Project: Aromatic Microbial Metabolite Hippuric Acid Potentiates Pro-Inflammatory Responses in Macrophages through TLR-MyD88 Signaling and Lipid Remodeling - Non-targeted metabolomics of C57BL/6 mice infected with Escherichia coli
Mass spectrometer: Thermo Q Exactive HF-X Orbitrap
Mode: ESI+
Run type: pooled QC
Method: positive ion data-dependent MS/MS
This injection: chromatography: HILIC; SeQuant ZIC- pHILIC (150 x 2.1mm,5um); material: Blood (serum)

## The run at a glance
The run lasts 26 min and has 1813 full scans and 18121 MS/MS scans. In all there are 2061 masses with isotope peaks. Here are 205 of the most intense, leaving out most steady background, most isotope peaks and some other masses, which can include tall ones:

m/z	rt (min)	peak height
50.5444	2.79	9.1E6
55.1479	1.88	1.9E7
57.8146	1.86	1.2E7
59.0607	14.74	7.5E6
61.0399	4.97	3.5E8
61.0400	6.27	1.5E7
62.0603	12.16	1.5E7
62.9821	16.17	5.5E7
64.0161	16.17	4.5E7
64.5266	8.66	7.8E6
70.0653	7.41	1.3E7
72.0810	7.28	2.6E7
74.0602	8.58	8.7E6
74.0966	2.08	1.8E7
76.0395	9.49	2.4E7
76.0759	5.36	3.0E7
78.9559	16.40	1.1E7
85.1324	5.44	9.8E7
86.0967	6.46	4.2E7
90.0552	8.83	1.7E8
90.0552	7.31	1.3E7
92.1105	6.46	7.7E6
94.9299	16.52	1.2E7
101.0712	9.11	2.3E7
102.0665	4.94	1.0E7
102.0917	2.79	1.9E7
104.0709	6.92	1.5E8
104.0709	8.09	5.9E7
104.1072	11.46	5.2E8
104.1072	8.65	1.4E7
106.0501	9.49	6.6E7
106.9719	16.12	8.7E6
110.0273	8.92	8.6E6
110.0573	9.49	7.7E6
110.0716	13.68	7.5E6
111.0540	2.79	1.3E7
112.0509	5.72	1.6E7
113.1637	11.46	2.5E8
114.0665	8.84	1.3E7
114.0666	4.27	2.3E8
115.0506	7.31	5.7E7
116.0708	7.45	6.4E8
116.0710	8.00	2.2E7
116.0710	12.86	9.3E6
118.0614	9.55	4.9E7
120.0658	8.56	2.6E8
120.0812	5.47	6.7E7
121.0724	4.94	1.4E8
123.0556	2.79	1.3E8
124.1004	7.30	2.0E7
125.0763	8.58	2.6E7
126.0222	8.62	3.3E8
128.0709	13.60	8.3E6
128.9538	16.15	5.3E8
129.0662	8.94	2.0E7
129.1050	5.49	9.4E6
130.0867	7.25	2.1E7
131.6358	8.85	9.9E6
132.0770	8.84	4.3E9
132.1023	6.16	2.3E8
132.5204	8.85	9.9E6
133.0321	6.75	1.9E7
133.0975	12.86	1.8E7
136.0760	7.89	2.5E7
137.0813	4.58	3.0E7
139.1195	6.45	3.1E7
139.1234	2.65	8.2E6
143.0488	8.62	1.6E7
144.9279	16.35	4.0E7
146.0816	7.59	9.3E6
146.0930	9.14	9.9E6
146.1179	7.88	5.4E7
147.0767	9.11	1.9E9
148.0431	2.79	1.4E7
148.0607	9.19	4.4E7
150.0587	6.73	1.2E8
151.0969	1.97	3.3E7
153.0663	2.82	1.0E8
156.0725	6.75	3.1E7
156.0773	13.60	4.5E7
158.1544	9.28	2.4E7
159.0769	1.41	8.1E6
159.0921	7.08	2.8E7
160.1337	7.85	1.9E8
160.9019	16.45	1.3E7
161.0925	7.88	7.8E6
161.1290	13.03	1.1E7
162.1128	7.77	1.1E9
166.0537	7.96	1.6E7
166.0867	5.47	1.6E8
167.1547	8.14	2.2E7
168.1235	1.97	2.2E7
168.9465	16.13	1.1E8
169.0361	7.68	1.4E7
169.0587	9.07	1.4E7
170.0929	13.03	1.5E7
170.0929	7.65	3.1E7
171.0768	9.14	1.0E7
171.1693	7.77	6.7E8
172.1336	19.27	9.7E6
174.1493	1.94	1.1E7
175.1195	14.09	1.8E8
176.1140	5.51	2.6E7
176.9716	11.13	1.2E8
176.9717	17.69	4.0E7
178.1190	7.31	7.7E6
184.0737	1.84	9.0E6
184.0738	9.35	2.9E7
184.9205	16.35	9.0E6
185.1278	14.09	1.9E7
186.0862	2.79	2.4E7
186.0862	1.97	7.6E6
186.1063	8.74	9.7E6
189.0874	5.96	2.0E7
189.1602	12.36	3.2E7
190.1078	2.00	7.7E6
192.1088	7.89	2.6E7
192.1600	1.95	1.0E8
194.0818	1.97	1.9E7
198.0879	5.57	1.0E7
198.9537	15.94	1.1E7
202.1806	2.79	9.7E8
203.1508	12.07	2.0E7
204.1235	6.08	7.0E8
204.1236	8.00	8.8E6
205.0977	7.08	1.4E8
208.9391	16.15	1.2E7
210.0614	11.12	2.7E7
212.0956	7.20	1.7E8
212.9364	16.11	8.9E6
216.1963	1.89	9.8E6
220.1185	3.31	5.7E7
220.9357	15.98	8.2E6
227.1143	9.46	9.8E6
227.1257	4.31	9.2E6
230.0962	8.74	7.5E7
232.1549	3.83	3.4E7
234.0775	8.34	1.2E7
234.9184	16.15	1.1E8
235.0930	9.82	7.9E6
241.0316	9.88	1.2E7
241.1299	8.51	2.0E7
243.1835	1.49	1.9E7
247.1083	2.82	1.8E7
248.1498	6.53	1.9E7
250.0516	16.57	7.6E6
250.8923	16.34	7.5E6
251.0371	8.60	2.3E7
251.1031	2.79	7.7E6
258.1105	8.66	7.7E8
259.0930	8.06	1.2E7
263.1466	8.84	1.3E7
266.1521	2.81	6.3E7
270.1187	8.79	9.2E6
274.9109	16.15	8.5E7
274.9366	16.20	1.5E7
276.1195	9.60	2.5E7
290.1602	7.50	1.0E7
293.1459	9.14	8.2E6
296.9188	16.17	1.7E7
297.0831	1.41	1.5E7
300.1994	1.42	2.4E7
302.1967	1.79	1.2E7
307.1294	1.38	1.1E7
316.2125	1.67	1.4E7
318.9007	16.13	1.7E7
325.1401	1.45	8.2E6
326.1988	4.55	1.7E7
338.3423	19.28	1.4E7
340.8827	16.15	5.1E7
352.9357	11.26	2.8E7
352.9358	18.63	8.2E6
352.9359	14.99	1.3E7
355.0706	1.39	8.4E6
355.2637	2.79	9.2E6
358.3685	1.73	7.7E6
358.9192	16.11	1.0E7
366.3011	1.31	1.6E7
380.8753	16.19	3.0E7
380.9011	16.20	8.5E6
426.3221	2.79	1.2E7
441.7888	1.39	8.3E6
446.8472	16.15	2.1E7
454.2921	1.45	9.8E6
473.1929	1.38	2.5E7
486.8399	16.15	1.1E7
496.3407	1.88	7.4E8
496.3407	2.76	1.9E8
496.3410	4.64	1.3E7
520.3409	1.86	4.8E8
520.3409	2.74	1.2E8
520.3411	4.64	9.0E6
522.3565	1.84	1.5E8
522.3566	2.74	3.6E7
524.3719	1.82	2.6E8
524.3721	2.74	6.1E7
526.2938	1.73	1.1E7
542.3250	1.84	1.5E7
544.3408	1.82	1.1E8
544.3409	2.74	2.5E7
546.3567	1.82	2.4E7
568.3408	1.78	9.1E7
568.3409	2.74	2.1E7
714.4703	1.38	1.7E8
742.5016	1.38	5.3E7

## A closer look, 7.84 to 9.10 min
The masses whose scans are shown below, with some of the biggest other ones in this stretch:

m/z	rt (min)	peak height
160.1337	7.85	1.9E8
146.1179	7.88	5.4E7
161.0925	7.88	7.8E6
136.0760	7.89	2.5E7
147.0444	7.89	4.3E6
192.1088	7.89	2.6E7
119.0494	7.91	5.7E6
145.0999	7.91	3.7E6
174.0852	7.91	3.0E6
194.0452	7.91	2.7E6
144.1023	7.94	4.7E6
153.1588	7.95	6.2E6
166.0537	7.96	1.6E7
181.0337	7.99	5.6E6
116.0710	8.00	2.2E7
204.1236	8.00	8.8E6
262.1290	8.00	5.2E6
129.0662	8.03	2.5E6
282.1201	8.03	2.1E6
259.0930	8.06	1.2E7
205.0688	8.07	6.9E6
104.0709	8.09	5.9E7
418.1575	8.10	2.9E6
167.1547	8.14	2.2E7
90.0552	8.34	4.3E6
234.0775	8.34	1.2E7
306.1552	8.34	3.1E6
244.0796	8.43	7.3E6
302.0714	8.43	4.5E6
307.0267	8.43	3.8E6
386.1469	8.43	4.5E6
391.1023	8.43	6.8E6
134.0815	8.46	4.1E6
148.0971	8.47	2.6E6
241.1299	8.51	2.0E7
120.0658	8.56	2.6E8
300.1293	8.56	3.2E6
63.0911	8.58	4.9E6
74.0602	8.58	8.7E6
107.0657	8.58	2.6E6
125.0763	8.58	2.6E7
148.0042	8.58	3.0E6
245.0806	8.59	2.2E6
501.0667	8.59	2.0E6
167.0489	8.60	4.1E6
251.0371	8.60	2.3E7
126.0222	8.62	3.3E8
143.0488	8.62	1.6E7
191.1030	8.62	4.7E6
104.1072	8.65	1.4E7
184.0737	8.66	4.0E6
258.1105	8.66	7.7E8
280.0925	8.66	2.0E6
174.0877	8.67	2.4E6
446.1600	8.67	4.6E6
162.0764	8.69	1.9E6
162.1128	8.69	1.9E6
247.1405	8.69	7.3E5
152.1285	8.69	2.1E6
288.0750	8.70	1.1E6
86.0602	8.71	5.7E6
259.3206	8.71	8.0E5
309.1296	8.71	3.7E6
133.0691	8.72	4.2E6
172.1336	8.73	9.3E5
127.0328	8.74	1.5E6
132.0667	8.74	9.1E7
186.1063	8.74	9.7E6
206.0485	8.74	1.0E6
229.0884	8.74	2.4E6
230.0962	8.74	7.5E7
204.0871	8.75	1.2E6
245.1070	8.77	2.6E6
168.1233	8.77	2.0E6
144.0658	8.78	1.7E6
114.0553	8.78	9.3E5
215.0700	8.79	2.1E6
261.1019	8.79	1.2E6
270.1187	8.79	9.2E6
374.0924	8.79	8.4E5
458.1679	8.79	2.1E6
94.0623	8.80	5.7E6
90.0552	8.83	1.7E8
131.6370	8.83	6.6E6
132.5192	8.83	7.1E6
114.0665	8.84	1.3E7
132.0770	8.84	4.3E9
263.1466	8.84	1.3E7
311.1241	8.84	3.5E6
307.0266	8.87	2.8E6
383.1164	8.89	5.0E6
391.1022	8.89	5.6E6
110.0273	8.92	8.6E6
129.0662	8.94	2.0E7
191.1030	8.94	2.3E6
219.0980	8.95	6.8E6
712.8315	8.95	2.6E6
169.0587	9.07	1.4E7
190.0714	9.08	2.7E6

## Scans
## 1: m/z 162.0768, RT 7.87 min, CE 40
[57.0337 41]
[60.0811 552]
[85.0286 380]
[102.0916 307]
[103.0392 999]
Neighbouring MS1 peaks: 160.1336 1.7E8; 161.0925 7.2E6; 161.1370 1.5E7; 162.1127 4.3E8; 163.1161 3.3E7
Ion formula C6H12NO4+; adduct and structure open.
Possible structures for C6H11NO4 [M+H]+ (probability): 0.05 3-aminoadipic acid, NC(CCC(=O)O)CC(=O)O; 0.04 Aminoadipate, NC(CCCC(=O)O)C(=O)O; 0.04 6-amino-4-hydroxy-6-oxohexanoic acid, NC(=O)CC(O)CCC(=O)O; 0.87 not listed
Peak formulas, by exact mass: 57.0337 C3H5O+; 60.0811 C3H10N+; 85.0286 C4H5O2+; 103.0392 C4H7O3+

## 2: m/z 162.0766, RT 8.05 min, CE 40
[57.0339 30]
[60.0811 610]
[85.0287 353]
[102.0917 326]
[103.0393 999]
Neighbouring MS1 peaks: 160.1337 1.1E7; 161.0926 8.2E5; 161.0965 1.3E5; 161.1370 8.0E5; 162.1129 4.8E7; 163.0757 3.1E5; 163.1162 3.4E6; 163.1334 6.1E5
Ion formula C6H12NO4+; adduct and structure open.
Possible structures for C6H11NO4 [M+H]+ (probability): 0.05 3-aminoadipic acid, NC(CCC(=O)O)CC(=O)O; 0.04 Aminoadipate, NC(CCCC(=O)O)C(=O)O; 0.04 6-amino-4-hydroxy-6-oxohexanoic acid, NC(=O)CC(O)CCC(=O)O; 0.87 not listed
Peak formulas, by exact mass: 60.0811 C3H10N+; 85.0287 C4H5O2+; 103.0393 C4H7O3+

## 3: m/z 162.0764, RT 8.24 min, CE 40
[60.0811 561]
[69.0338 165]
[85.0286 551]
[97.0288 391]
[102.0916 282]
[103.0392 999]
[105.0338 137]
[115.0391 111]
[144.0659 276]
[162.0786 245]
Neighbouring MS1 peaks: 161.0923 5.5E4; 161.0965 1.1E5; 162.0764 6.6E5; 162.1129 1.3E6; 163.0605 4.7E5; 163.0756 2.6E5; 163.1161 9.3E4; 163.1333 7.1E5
Ion formula C6H12NO4+; adduct and structure open.
Possible structures for C6H13NO5 [M+H-H2O]+ (probability): 0.15 Glucosamine, NC1C(O)OC(CO)C(O)C1O; 0.11 2-amino-6-(hydroxymethyl)oxane-3,4,5-triol, NC1OC(CO)C(O)C(O)C1O; 0.07 3-amino-3-deoxy-glucopyranose, NC1C(O)C(O)OC(CO)C1O; 0.67 not listed
Peak formulas, by exact mass: 60.0811 C3H10N+; 69.0338 C4H5O+; 85.0286 C4H5O2+; 97.0288 C5H5O2+; 103.0392 C4H7O3+; 115.0391 C5H7O3+; 144.0659 C6H10NO3+

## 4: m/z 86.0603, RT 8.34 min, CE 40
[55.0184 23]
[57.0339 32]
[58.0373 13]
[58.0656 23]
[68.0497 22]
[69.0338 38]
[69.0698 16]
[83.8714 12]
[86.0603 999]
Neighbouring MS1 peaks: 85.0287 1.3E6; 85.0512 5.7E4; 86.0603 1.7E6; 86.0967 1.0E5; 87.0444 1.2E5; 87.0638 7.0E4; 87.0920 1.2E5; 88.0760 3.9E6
Ion formula C4H8NO+; adduct and structure open.
Peak formulas, by exact mass: 55.0184 C3H3O+; 57.0339 C3H5O+; 58.0656 C3H8N+; 68.0497 C4H6N+; 69.0338 C4H5O+; 86.0603 C4H8NO+ precursor

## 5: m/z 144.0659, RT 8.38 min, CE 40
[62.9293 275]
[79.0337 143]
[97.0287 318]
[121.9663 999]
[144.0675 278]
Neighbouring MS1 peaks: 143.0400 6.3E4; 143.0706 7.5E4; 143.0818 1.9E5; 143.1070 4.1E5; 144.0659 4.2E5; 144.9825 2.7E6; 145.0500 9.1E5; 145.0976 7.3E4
Ion formula C6H10NO3+; adduct and structure open. A better scan would help confirm this. Much of the strong signal is not assigned to this ion.

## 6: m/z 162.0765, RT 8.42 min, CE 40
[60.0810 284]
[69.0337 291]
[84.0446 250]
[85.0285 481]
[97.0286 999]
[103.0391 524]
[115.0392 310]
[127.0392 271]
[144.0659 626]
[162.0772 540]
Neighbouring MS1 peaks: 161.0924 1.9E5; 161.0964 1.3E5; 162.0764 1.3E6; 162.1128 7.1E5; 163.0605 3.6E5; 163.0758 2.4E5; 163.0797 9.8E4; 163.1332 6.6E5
Ion formula C6H12NO4+; adduct and structure open.
Peak formulas, by exact mass: 60.0810 C3H10N+; 69.0337 C4H5O+; 84.0446 C4H6NO+; 85.0285 C4H5O2+; 97.0286 C5H5O2+; 103.0391 C4H7O3+; 115.0392 C5H7O3+; 127.0392 C6H7O3+; 144.0659 C6H10NO3+; 162.0772 C6H12NO4+ precursor

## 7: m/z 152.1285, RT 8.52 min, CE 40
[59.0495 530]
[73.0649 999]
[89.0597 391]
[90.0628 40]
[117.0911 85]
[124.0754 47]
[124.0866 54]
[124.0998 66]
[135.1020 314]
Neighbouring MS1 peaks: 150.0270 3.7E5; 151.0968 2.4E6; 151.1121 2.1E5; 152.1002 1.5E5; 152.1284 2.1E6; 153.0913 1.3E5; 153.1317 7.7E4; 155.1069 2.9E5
Tentatively 2-(2-Ethoxyethoxy)ethanol, CCOCCOCCO or a related isomer (C6H14O3, [M+NH4]+).
Possible structures for C6H14O3 [M+NH4]+ (probability): 0.48 2-(2-Ethoxyethoxy)ethanol, CCOCCOCCO; 0.52 not listed
Peak formulas, by exact mass: 59.0495 C3H7O+; 73.0649 C4H9O+; 89.0597 C4H9O2+; 117.0911 C6H13O2+; 135.1020 C6H15O3+

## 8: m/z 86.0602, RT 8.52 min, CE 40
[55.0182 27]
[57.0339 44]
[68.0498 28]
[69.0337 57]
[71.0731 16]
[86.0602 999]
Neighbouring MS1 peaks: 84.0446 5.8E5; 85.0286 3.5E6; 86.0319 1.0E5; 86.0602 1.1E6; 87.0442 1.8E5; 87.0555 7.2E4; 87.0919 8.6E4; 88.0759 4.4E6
Ion formula C4H8NO+; adduct and structure open.
Peak formulas, by exact mass: 55.0182 C3H3O+; 57.0339 C3H5O+; 68.0498 C4H6N+; 69.0337 C4H5O+; 86.0602 C4H8NO+ precursor

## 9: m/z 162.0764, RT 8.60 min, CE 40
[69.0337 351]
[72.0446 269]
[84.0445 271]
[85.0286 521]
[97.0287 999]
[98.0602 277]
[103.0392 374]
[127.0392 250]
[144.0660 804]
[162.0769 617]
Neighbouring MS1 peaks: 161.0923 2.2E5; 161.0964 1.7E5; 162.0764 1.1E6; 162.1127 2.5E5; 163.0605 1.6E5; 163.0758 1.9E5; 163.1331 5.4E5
Ion formula C6H12NO4+; adduct and structure open.
Peak formulas, by exact mass: 69.0337 C4H5O+; 72.0446 C3H6NO+; 84.0445 C4H6NO+; 85.0286 C4H5O2+; 97.0287 C5H5O2+; 98.0602 C5H8NO+; 103.0392 C4H7O3+; 127.0392 C6H7O3+; 144.0660 C6H10NO3+; 162.0769 C6H12NO4+ precursor

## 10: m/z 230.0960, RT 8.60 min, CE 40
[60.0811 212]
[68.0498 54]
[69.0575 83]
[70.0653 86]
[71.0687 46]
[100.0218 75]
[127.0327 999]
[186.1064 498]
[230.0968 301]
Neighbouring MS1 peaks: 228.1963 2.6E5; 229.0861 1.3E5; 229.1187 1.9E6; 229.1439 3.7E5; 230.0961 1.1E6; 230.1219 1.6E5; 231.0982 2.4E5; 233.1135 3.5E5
Ergothioneine, C9H15N3O2S, [M+H]+, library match (level 2). SMILES C[N+](C)(C)C(Cc1c[nH]c(=S)[nH]1)C(=O)[O-].
Peak formulas, by exact mass: 60.0811 C3H10N+ protonated trimethylamine; 68.0498 C4H6N+; 100.0218 C4H6NS+; 127.0327 C5H7N2S+; 186.1064 C8H16N3S+; 230.0968 C9H16N3O2S+ precursor

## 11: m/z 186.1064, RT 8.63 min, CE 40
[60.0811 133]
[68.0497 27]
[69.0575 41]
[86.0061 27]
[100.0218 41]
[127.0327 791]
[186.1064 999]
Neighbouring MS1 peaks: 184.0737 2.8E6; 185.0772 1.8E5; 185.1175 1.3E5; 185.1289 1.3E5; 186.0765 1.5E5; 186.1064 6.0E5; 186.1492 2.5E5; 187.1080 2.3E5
Elutes with scan 10, which has this ion among its fragments, so it may be a piece formed before the scan. Going by this scan only: Neutral losses: C3H9N to 127.0327. Small ions: 60.0811 C3H10N+.

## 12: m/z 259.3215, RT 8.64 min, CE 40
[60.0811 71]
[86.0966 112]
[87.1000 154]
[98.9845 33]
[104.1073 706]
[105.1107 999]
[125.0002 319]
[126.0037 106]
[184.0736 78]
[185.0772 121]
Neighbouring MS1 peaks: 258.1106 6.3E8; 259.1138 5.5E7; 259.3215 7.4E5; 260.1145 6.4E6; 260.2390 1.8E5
No confident match or formula. The spectrum may be mixed.

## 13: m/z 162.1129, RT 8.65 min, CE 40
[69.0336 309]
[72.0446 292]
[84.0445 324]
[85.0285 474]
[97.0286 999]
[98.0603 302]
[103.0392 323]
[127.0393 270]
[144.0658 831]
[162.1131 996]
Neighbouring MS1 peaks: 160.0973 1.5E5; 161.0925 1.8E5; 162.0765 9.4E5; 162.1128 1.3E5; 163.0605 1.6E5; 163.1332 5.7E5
Ion formula C7H16NO3+; adduct and structure open. The spectrum may be mixed.

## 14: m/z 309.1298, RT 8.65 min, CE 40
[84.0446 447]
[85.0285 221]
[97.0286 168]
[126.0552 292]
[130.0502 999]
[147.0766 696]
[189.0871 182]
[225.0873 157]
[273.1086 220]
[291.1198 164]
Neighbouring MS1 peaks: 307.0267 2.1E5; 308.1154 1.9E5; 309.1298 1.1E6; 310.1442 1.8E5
C11H21N2O8+; most likely C11H20N2O8 as [M+H]+. No structure assigned. Class: Carboxylic acids and derivatives.
Possible structures for C11H20N2O8 [M+H]+ (probability): 0.12 NC(=O)CCC(NCC1(O)OCC(O)C(O)C1O)C(=O)O; 0.10 NC(=O)CCC(NCC(=O)C(O)C(O)C(O)CO)C(=O)O; 0.09 NC(=O)CCC(NC(C=O)C(O)C(O)C(O)CO)C(=O)O (in silico); 0.05 NC(=O)CCC(NC1OC(CO)C(O)C(O)C1O)C(=O)O; 0.64 not listed
Peak formulas, by exact mass: 84.0446 C4H6NO+; 85.0285 C4H5O2+; 97.0286 C5H5O2+; 126.0552 C6H8NO2+; 130.0502 C5H8NO3+; 147.0766 C5H11N2O3+; 189.0871 C7H13N2O4+; 225.0873 C10H13N2O4+; 273.1086 C11H17N2O6+; 291.1198 C11H19N2O7+

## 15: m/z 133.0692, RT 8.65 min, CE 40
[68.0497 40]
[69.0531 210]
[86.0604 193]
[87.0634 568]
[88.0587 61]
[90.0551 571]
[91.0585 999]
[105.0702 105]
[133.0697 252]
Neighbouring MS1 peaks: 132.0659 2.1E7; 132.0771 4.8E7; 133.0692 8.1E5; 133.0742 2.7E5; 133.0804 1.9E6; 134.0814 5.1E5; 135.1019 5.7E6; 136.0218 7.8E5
Ion formula C5H10NO3+; adduct and structure open. The selected precursor is its M+1 isotope peak. The spectrum may be mixed.

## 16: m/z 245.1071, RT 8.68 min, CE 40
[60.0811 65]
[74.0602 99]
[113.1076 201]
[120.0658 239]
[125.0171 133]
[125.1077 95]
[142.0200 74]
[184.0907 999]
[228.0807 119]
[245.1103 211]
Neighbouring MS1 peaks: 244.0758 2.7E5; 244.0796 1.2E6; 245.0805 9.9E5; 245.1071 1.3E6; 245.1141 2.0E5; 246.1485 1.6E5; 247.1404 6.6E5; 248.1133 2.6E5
Ion formula C9H17N4O2S+; adduct and structure open.
Peak formulas, by exact mass: 60.0811 C3H10N+; 74.0602 C3H8NO+; 113.1076 C6H13N2+; 125.0171 C5H5N2S+; 125.1077 C7H13N2+; 184.0907 C8H14N3S+; 228.0807 C9H14N3O2S+

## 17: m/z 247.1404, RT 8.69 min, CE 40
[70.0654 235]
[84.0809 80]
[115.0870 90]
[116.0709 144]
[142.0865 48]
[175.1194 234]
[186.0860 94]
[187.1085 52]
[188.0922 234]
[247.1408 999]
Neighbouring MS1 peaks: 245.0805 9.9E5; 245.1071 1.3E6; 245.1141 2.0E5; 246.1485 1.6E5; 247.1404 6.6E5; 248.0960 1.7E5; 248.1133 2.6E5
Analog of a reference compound (CCC(=O)NC(CCCN=C(N)N)C(=O)O); mass difference +15.9949, +O. So [M+H]+ of C9H18N4O4. Treat the relationship as a lead only.
Peak formulas, by exact mass: 70.0654 C4H8N+; 115.0870 C5H11N2O+; 116.0709 C5H10NO2+; 142.0865 C7H12NO2+; 175.1194 C6H15N4O2+; 187.1085 C8H15N2O3+; 188.0922 C8H14NO4+; 247.1408 C9H19N4O4+ precursor

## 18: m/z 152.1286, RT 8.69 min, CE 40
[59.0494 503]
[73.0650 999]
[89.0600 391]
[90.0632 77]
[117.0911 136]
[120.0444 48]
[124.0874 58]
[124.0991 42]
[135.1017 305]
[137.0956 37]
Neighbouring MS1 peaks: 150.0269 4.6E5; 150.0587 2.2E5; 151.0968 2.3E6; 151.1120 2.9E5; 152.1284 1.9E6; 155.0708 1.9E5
Tentatively 2-(2-Ethoxyethoxy)ethanol, CCOCCOCCO or a related isomer (C6H14O3, [M+NH4]+). Class: Organooxygen compounds.
Possible structures for C6H14O3 [M+NH4]+ (probability): 0.47 2-(2-Ethoxyethoxy)ethanol, CCOCCOCCO; 0.53 not listed
Peak formulas, by exact mass: 59.0494 C3H7O+; 73.0650 C4H9O+; 89.0600 C4H9O2+; 117.0911 C6H13O2+; 135.1017 C6H15O3+

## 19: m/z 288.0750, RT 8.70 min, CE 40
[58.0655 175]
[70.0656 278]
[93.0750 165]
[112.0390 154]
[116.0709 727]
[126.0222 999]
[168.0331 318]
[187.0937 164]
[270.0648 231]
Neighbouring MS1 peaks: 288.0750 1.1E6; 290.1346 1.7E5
Neutral losses: H2O to 270.0648, C6H10O5 to 126.0222. Formula candidates: C8H18NO8S+ 0.86. Assuming C8H18NO8S+: fragment formulas: 270.0648 C8H16NO7S+, 168.0331 C4H10NO4S+, 126.0222 C2H8NO3S+, 116.0709 C5H10NO2+, 112.0390 C5H6NO2+, 70.0656 C4H8N+, 58.0655 C3H8N+.

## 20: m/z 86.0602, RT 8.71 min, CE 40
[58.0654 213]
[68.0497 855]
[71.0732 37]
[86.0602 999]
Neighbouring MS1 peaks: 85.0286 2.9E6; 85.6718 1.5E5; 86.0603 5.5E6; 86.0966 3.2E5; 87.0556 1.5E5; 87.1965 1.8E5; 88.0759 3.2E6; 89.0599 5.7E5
C4H8NO+; most likely C4H7NO as [M+H]+. No structure assigned.
Peak formulas, by exact mass: 58.0654 C3H8N+; 68.0497 C4H6N+; 86.0602 C4H8NO+ precursor

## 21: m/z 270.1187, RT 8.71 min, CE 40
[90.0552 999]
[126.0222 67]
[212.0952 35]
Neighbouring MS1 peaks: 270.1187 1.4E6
Best ion formula, uncertain: C9H20NO8+. A better scan would help confirm this.
Peak formulas, by exact mass: 90.0552 C3H8NO2+

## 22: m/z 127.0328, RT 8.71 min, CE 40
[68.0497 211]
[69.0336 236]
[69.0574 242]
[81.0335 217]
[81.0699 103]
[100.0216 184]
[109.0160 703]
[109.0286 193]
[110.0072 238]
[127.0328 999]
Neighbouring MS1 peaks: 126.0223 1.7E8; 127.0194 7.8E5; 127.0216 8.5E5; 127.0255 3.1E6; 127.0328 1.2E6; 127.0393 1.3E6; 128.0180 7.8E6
Elutes with scan 10, which has this ion among its fragments, so it may be a piece broken off in the ion source. From this scan alone: Neutral losses: NH3 to 110.0072. Small ions: 68.0497 C4H6N+. The spectrum may be mixed.

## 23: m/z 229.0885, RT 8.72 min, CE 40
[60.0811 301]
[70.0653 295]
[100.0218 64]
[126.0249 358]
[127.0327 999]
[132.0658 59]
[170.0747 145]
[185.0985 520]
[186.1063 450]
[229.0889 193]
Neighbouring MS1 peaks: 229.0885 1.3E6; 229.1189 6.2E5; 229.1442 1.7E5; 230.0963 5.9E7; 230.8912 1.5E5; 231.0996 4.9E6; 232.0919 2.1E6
Neutral losses: CO2 to 185.0985.

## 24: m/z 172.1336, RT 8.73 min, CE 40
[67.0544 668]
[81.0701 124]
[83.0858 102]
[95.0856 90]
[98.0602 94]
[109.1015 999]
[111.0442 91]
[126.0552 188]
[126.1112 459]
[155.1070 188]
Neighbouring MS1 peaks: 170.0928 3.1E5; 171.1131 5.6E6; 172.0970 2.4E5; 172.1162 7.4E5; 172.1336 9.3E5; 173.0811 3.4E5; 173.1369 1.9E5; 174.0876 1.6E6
Ion formula C9H18NO2+; adduct and structure open.
Peak formulas, by exact mass: 67.0544 C5H7+; 81.0701 C6H9+; 83.0858 C6H11+; 95.0856 C7H11+; 109.1015 C8H13+; 155.1070 C9H15O2+

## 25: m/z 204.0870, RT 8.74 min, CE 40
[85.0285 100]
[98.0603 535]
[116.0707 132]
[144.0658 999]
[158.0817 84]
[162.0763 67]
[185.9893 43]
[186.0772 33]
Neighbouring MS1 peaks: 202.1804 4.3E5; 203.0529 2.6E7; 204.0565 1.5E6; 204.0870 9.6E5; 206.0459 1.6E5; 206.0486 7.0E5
C8H14NO5+; most likely C8H13NO5 as [M+H]+. No structure assigned. Class: Carboxylic acids and derivatives.
Possible structures for C8H13NO5 [M+H]+ (probability): 0.26 N2-Acetyl-aminoadipate, CC(=O)NC(CCCC(=O)O)C(=O)O; 0.74 not listed
Peak formulas, by exact mass: 85.0285 C4H5O2+; 98.0603 C5H8NO+; 116.0707 C5H10NO2+; 144.0658 C6H10NO3+; 158.0817 C7H12NO3+; 162.0763 C6H12NO4+

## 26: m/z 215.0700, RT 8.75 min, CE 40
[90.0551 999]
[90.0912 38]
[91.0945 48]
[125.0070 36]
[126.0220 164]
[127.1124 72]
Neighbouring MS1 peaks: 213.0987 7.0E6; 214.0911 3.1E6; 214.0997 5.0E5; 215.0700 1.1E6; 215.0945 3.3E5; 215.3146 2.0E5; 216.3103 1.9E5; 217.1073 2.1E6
Small ions: 90.0551 C3H8NO2+. Formula candidates: C5H15N2O5S+ 0.49.

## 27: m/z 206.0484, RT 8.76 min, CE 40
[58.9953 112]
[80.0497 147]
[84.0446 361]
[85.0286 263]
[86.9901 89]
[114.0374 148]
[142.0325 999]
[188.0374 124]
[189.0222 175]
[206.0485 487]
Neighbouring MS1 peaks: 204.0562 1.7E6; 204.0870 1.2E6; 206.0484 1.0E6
C7H12NO4S+; most likely C7H11NO4S as [M+H]+. No structure assigned. Class: Carboxylic acids and derivatives.
Possible structures for C7H11NO4S [M+H]+ (probability): 0.17 4-[[(1R)-1-carboxy-2-sulfanylethyl]amino]but-2-enoic acid, O=C(O)C=CCNC(CS)C(=O)O; 0.13 O=C(O)CCC1NC(C(=O)O)CS1 (in silico); 0.04 4-[(2R)-2-amino-2-carboxyethyl]sulfanylbut-2-enoic acid, NC(CSCC=CC(=O)O)C(=O)O; 0.66 not listed
Peak formulas, by exact mass: 58.9953 C2H3S+; 80.0497 C5H6N+; 84.0446 C4H6NO+; 85.0286 C4H5O2+; 86.9901 C3H3OS+; 114.0374 C5H8NS+; 142.0325 C6H8NOS+; 188.0374 C7H10NO3S+; 189.0222 C7H9O4S+; 206.0485 C7H12NO4S+ precursor

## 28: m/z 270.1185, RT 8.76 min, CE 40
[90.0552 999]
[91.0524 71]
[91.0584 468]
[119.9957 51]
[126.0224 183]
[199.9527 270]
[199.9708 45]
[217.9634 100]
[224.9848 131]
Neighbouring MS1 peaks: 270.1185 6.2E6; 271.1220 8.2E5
Best ion formula, uncertain: C9H20NO8+. A better scan would help confirm this. Much of the strong signal is not assigned to this ion.

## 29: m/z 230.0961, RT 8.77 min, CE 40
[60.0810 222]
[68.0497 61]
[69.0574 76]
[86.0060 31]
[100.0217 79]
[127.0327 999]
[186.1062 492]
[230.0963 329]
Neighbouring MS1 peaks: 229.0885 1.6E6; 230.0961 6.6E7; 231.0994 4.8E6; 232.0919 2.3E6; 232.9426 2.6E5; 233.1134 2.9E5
Neutral formula C9H15N3O2S ([M+H]+); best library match Ergothioneine, SMILES C[N+](C)(C)C(Cc1c[nH]c(=S)[nH]1)C(=O)[O-]. Compound class: Carboxylic acids and derivatives.
Peak formulas, by exact mass: 60.0810 C3H10N+ protonated trimethylamine; 68.0497 C4H6N+; 86.0060 C3H4NS+; 100.0217 C4H6NS+; 127.0327 C5H7N2S+; 186.1062 C8H16N3S+; 230.0963 C9H16N3O2S+ precursor

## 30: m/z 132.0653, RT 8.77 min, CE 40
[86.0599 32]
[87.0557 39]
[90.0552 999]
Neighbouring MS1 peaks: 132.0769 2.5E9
C5H10NO3+; most likely C5H9NO3 as [M+H]+. No structure assigned. Class: Carboxylic acids and derivatives.
Possible structures for C5H9NO3 [M+H]+ (probability): 0.28 N-acetylalanine, CC(=O)NC(C)C(=O)O; 0.72 not listed
Peak formulas, by exact mass: 90.0552 C3H8NO2+

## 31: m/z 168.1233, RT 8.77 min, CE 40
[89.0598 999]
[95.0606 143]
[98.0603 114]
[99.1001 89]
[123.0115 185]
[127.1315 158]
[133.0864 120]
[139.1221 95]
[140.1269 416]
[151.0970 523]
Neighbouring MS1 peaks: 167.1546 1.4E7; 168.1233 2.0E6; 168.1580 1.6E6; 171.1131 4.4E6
Ion formula C6H18NO4+; adduct and structure open.
Possible structures for C6H14O4 [M+NH4]+ (probability): 0.36 Triethylene glycol, OCCOCCOCCO; 0.64 not listed
Peak formulas, by exact mass: 89.0598 C4H9O2+; 133.0864 C6H13O3+; 151.0970 C6H15O4+

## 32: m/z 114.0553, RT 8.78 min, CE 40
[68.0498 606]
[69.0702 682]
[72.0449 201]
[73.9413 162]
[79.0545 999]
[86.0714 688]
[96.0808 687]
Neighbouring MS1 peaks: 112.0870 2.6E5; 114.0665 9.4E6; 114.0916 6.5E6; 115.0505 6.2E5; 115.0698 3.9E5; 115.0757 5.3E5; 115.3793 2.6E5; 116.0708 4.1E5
Best ion formula, uncertain: C5H8NO2+. Possibly formed in the source. The spectrum may be mixed.

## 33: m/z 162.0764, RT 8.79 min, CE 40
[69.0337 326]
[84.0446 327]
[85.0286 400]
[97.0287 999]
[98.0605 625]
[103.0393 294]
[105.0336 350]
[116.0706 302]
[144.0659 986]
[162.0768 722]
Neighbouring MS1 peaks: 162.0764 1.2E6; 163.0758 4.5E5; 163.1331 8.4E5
Ion formula C6H12NO4+; adduct and structure open.
Peak formulas, by exact mass: 69.0337 C4H5O+; 84.0446 C4H6NO+; 85.0286 C4H5O2+; 97.0287 C5H5O2+; 98.0605 C5H8NO+; 103.0393 C4H7O3+; 116.0706 C5H10NO2+; 144.0659 C6H10NO3+; 162.0768 C6H12NO4+ precursor

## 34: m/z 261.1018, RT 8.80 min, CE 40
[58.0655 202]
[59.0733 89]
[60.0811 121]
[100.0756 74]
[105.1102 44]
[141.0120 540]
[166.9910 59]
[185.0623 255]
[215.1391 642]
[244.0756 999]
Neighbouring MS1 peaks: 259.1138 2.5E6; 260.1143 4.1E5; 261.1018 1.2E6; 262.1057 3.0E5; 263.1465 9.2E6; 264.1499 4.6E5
Neutral losses: NH3 to 244.0756. Small ions: 100.0756 C5H10NO+, 60.0811 C3H10N+, 58.0655 C3H8N+.

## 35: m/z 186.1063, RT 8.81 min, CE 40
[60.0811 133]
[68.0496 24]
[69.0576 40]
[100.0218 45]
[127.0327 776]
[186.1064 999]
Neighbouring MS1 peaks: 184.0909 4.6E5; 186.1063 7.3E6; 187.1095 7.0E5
This mass peaks at the same time as that of scan 10, which has this ion among its fragments, so it may be a piece broken off in the ion source. Without that clue: Ion formula C8H16N3S+; adduct and structure open. Possibly formed in the source.
Peak formulas, by exact mass: 60.0811 C3H10N+; 100.0218 C4H6NS+; 127.0327 C5H7N2S+; 186.1064 C8H16N3S+ precursor

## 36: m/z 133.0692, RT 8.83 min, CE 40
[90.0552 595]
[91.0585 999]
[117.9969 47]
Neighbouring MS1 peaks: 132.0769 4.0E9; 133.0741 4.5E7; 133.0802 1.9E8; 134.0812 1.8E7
Ion formula C5H10NO3+; adduct and structure open. The selected precursor is its M+1 isotope peak. The spectrum may be mixed.

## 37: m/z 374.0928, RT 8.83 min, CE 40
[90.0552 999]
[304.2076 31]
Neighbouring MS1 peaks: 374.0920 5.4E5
Small ions: 90.0552 C3H8NO2+.

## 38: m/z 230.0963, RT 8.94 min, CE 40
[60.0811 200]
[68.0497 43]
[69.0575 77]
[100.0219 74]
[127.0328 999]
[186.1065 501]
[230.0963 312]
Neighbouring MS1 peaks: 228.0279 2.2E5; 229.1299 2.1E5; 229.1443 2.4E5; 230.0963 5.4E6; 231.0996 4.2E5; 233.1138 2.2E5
Ergothioneine, C9H15N3O2S, [M+H]+, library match (level 2). SMILES C[N+](C)(C)C(Cc1c[nH]c(=S)[nH]1)C(=O)[O-]. Belongs to Organic acids and derivatives > Carboxylic acids and derivatives.
Peak formulas, by exact mass: 60.0811 C3H10N+ protonated trimethylamine; 68.0497 C4H6N+; 100.0219 C4H6NS+; 127.0328 C5H7N2S+; 186.1065 C8H16N3S+; 230.0963 C9H16N3O2S+ precursor

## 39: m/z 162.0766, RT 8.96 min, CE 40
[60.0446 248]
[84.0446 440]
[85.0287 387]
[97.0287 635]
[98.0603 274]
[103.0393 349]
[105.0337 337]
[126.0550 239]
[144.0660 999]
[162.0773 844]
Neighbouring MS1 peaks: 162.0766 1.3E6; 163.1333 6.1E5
Ion formula C6H12NO4+; adduct and structure open.
Peak formulas, by exact mass: 60.0446 C2H6NO+; 84.0446 C4H6NO+; 85.0287 C4H5O2+; 97.0287 C5H5O2+; 98.0603 C5H8NO+; 103.0393 C4H7O3+; 126.0550 C6H8NO2+; 144.0660 C6H10NO3+; 162.0773 C6H12NO4+ precursor

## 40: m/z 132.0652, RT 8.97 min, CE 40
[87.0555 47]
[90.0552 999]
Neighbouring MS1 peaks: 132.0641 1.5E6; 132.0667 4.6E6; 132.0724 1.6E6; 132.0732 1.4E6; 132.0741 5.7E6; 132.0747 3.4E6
C5H10NO3+; most likely C5H9NO3 as [M+H]+. No structure assigned.
Possible structures for C5H9NO3 [M+H]+ (probability): 0.28 N-acetylalanine, CC(=O)NC(C)C(=O)O; 0.72 not listed
Peak formulas, by exact mass: 90.0552 C3H8NO2+

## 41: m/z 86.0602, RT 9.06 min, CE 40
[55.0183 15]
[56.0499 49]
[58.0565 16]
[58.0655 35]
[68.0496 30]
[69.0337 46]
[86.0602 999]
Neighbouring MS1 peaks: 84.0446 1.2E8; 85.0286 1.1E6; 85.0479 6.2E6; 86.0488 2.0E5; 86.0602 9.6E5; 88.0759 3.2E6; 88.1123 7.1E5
C4H8NO+; most likely C4H7NO as [M+H]+. No structure assigned.
Possible structures (probability): 0.04 2-Pyrrolidinone, OC1=NCCC1 as [M+H]+; 0.03 gamma-Aminobutyric acid, NCCCC(=O)O as [M+H-H2O]+; 0.03 3-methyl-4,5-dihydro-1,2-oxazole, CC1=NOCC1 as [M+H]+; 0.90 not listed
Peak formulas, by exact mass: 55.0183 C3H3O+; 56.0499 C3H6N+; 58.0655 C3H8N+; 68.0496 C4H6N+; 69.0337 C4H5O+; 86.0602 C4H8NO+ precursor

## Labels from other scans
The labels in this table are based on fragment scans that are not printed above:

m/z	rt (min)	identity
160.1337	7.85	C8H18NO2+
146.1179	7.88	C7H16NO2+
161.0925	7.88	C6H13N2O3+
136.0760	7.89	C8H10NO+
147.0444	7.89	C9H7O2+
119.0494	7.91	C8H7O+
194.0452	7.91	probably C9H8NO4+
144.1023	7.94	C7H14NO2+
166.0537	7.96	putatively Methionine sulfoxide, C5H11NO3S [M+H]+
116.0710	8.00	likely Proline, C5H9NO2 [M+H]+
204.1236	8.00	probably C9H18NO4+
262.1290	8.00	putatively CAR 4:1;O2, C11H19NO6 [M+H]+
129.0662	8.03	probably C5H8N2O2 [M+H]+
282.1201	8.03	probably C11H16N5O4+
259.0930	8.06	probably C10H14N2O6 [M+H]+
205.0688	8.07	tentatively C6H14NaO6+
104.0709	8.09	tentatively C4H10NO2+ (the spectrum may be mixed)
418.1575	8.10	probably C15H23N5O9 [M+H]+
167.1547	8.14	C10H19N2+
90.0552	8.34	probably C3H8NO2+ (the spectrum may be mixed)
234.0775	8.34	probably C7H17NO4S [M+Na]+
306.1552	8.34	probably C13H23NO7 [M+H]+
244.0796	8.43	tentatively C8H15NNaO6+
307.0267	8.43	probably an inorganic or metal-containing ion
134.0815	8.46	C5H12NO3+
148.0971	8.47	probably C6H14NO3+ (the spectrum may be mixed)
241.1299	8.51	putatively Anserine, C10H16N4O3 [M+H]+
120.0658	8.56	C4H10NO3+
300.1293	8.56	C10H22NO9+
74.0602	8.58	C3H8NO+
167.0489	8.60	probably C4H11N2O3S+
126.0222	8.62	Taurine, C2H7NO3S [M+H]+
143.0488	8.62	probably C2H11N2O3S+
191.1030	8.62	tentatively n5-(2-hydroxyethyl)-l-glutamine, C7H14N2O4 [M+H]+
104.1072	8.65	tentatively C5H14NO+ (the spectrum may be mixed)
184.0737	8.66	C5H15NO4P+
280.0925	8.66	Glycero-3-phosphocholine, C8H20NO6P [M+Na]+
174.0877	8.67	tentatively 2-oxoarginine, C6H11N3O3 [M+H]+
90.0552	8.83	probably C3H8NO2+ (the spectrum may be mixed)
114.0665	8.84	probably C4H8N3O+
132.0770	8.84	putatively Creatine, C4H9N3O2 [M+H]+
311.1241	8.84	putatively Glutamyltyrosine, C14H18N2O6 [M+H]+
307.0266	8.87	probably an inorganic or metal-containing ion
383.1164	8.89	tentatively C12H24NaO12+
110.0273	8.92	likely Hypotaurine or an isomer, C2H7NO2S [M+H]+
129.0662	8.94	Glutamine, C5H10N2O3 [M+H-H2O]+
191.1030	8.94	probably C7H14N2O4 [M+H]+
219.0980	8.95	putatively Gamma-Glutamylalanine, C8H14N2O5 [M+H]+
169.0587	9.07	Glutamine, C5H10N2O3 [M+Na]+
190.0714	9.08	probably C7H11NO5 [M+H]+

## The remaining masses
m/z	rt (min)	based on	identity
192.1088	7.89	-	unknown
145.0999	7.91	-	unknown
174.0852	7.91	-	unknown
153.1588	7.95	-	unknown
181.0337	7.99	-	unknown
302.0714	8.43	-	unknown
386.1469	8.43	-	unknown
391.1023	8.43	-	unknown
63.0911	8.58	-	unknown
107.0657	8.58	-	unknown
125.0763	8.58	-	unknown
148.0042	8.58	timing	probably [M+Na]+ of the molecule that gives 126.0222 (Taurine)
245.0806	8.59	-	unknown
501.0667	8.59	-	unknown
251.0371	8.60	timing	probably [2M+H]+ of the molecule that gives 126.0222 (Taurine)
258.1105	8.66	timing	probably [M+H]+ of the molecule that gives 280.0925 (Glycero-3-phosphocholine)
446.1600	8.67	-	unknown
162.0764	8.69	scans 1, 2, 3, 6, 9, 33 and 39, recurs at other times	C6H12NO4+ (perhaps background, or a peak's tail)
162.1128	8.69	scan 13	probably C7H16NO3+ (the spectrum may be mixed)
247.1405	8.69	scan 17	probably C9H18N4O4 [M+H]+
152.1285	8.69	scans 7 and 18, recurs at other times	tentatively 2-(2-Ethoxyethoxy)ethanol or an isomer, C6H14O3 [M+NH4]+, usually a lab contaminant (perhaps background, or a peak's tail)
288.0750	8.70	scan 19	unknown
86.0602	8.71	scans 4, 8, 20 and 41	probably C4H7NO [M+H]+
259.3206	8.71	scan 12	unknown
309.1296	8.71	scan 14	probably C11H20N2O8 [M+H]+
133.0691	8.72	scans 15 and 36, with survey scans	probably an isotope peak of 132.0667
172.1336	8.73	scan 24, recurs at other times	C9H18NO2+ (perhaps background, or a peak's tail)
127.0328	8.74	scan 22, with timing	probably an in-source fragment of the molecule that gives 230.0962 (putatively Ergothioneine)
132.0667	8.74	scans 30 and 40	probably C5H9NO3 [M+H]+
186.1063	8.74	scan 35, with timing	C8H16N3S+, probably an in-source fragment of the molecule that gives 230.0962 (putatively Ergothioneine)
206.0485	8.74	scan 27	probably C7H11NO4S [M+H]+
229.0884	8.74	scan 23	unknown
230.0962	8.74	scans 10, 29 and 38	putatively Ergothioneine, C9H15N3O2S [M+H]+
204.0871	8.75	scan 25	probably C8H13NO5 [M+H]+
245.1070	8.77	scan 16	C9H17N4O2S+
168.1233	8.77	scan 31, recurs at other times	C6H18NO4+ (perhaps background, or a peak's tail)
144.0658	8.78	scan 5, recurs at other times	probably C6H10NO3+ (the spectrum may be mixed) (perhaps background, or a peak's tail)
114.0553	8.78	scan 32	tentatively C5H8NO2+ (the spectrum may be mixed)
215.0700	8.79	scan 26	unknown
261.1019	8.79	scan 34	unknown
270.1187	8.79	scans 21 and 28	tentatively C9H20NO8+
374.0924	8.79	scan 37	unknown
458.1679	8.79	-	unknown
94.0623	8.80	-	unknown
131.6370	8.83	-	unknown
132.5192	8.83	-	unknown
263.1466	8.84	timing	probably [2M+H]+ of the molecule that gives 132.0770 (putatively Creatine)
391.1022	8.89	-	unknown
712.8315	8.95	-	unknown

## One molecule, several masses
- At 8.62 min, 3 masses probably come from one molecule, Taurine (C2H7NO3S): 126.0222 [M+H]+, 148.0042 [M+Na]+ and 251.0371 [2M+H]+.
- At 8.66 min, 2 masses probably come from one molecule, Glycero-3-phosphocholine (C8H20NO6P): 280.0925 [M+Na]+ and 258.1105 [M+H]+.
- At 8.74 min, 3 masses probably come from one molecule, putatively Ergothioneine (C9H15N3O2S): 230.0962 [M+H]+, 127.0328 fragment and 186.1063 fragment.
- At 8.84 min, 2 masses probably come from one molecule, putatively Creatine (C4H9N3O2): 132.0770 [M+H]+ and 263.1466 [2M+H]+.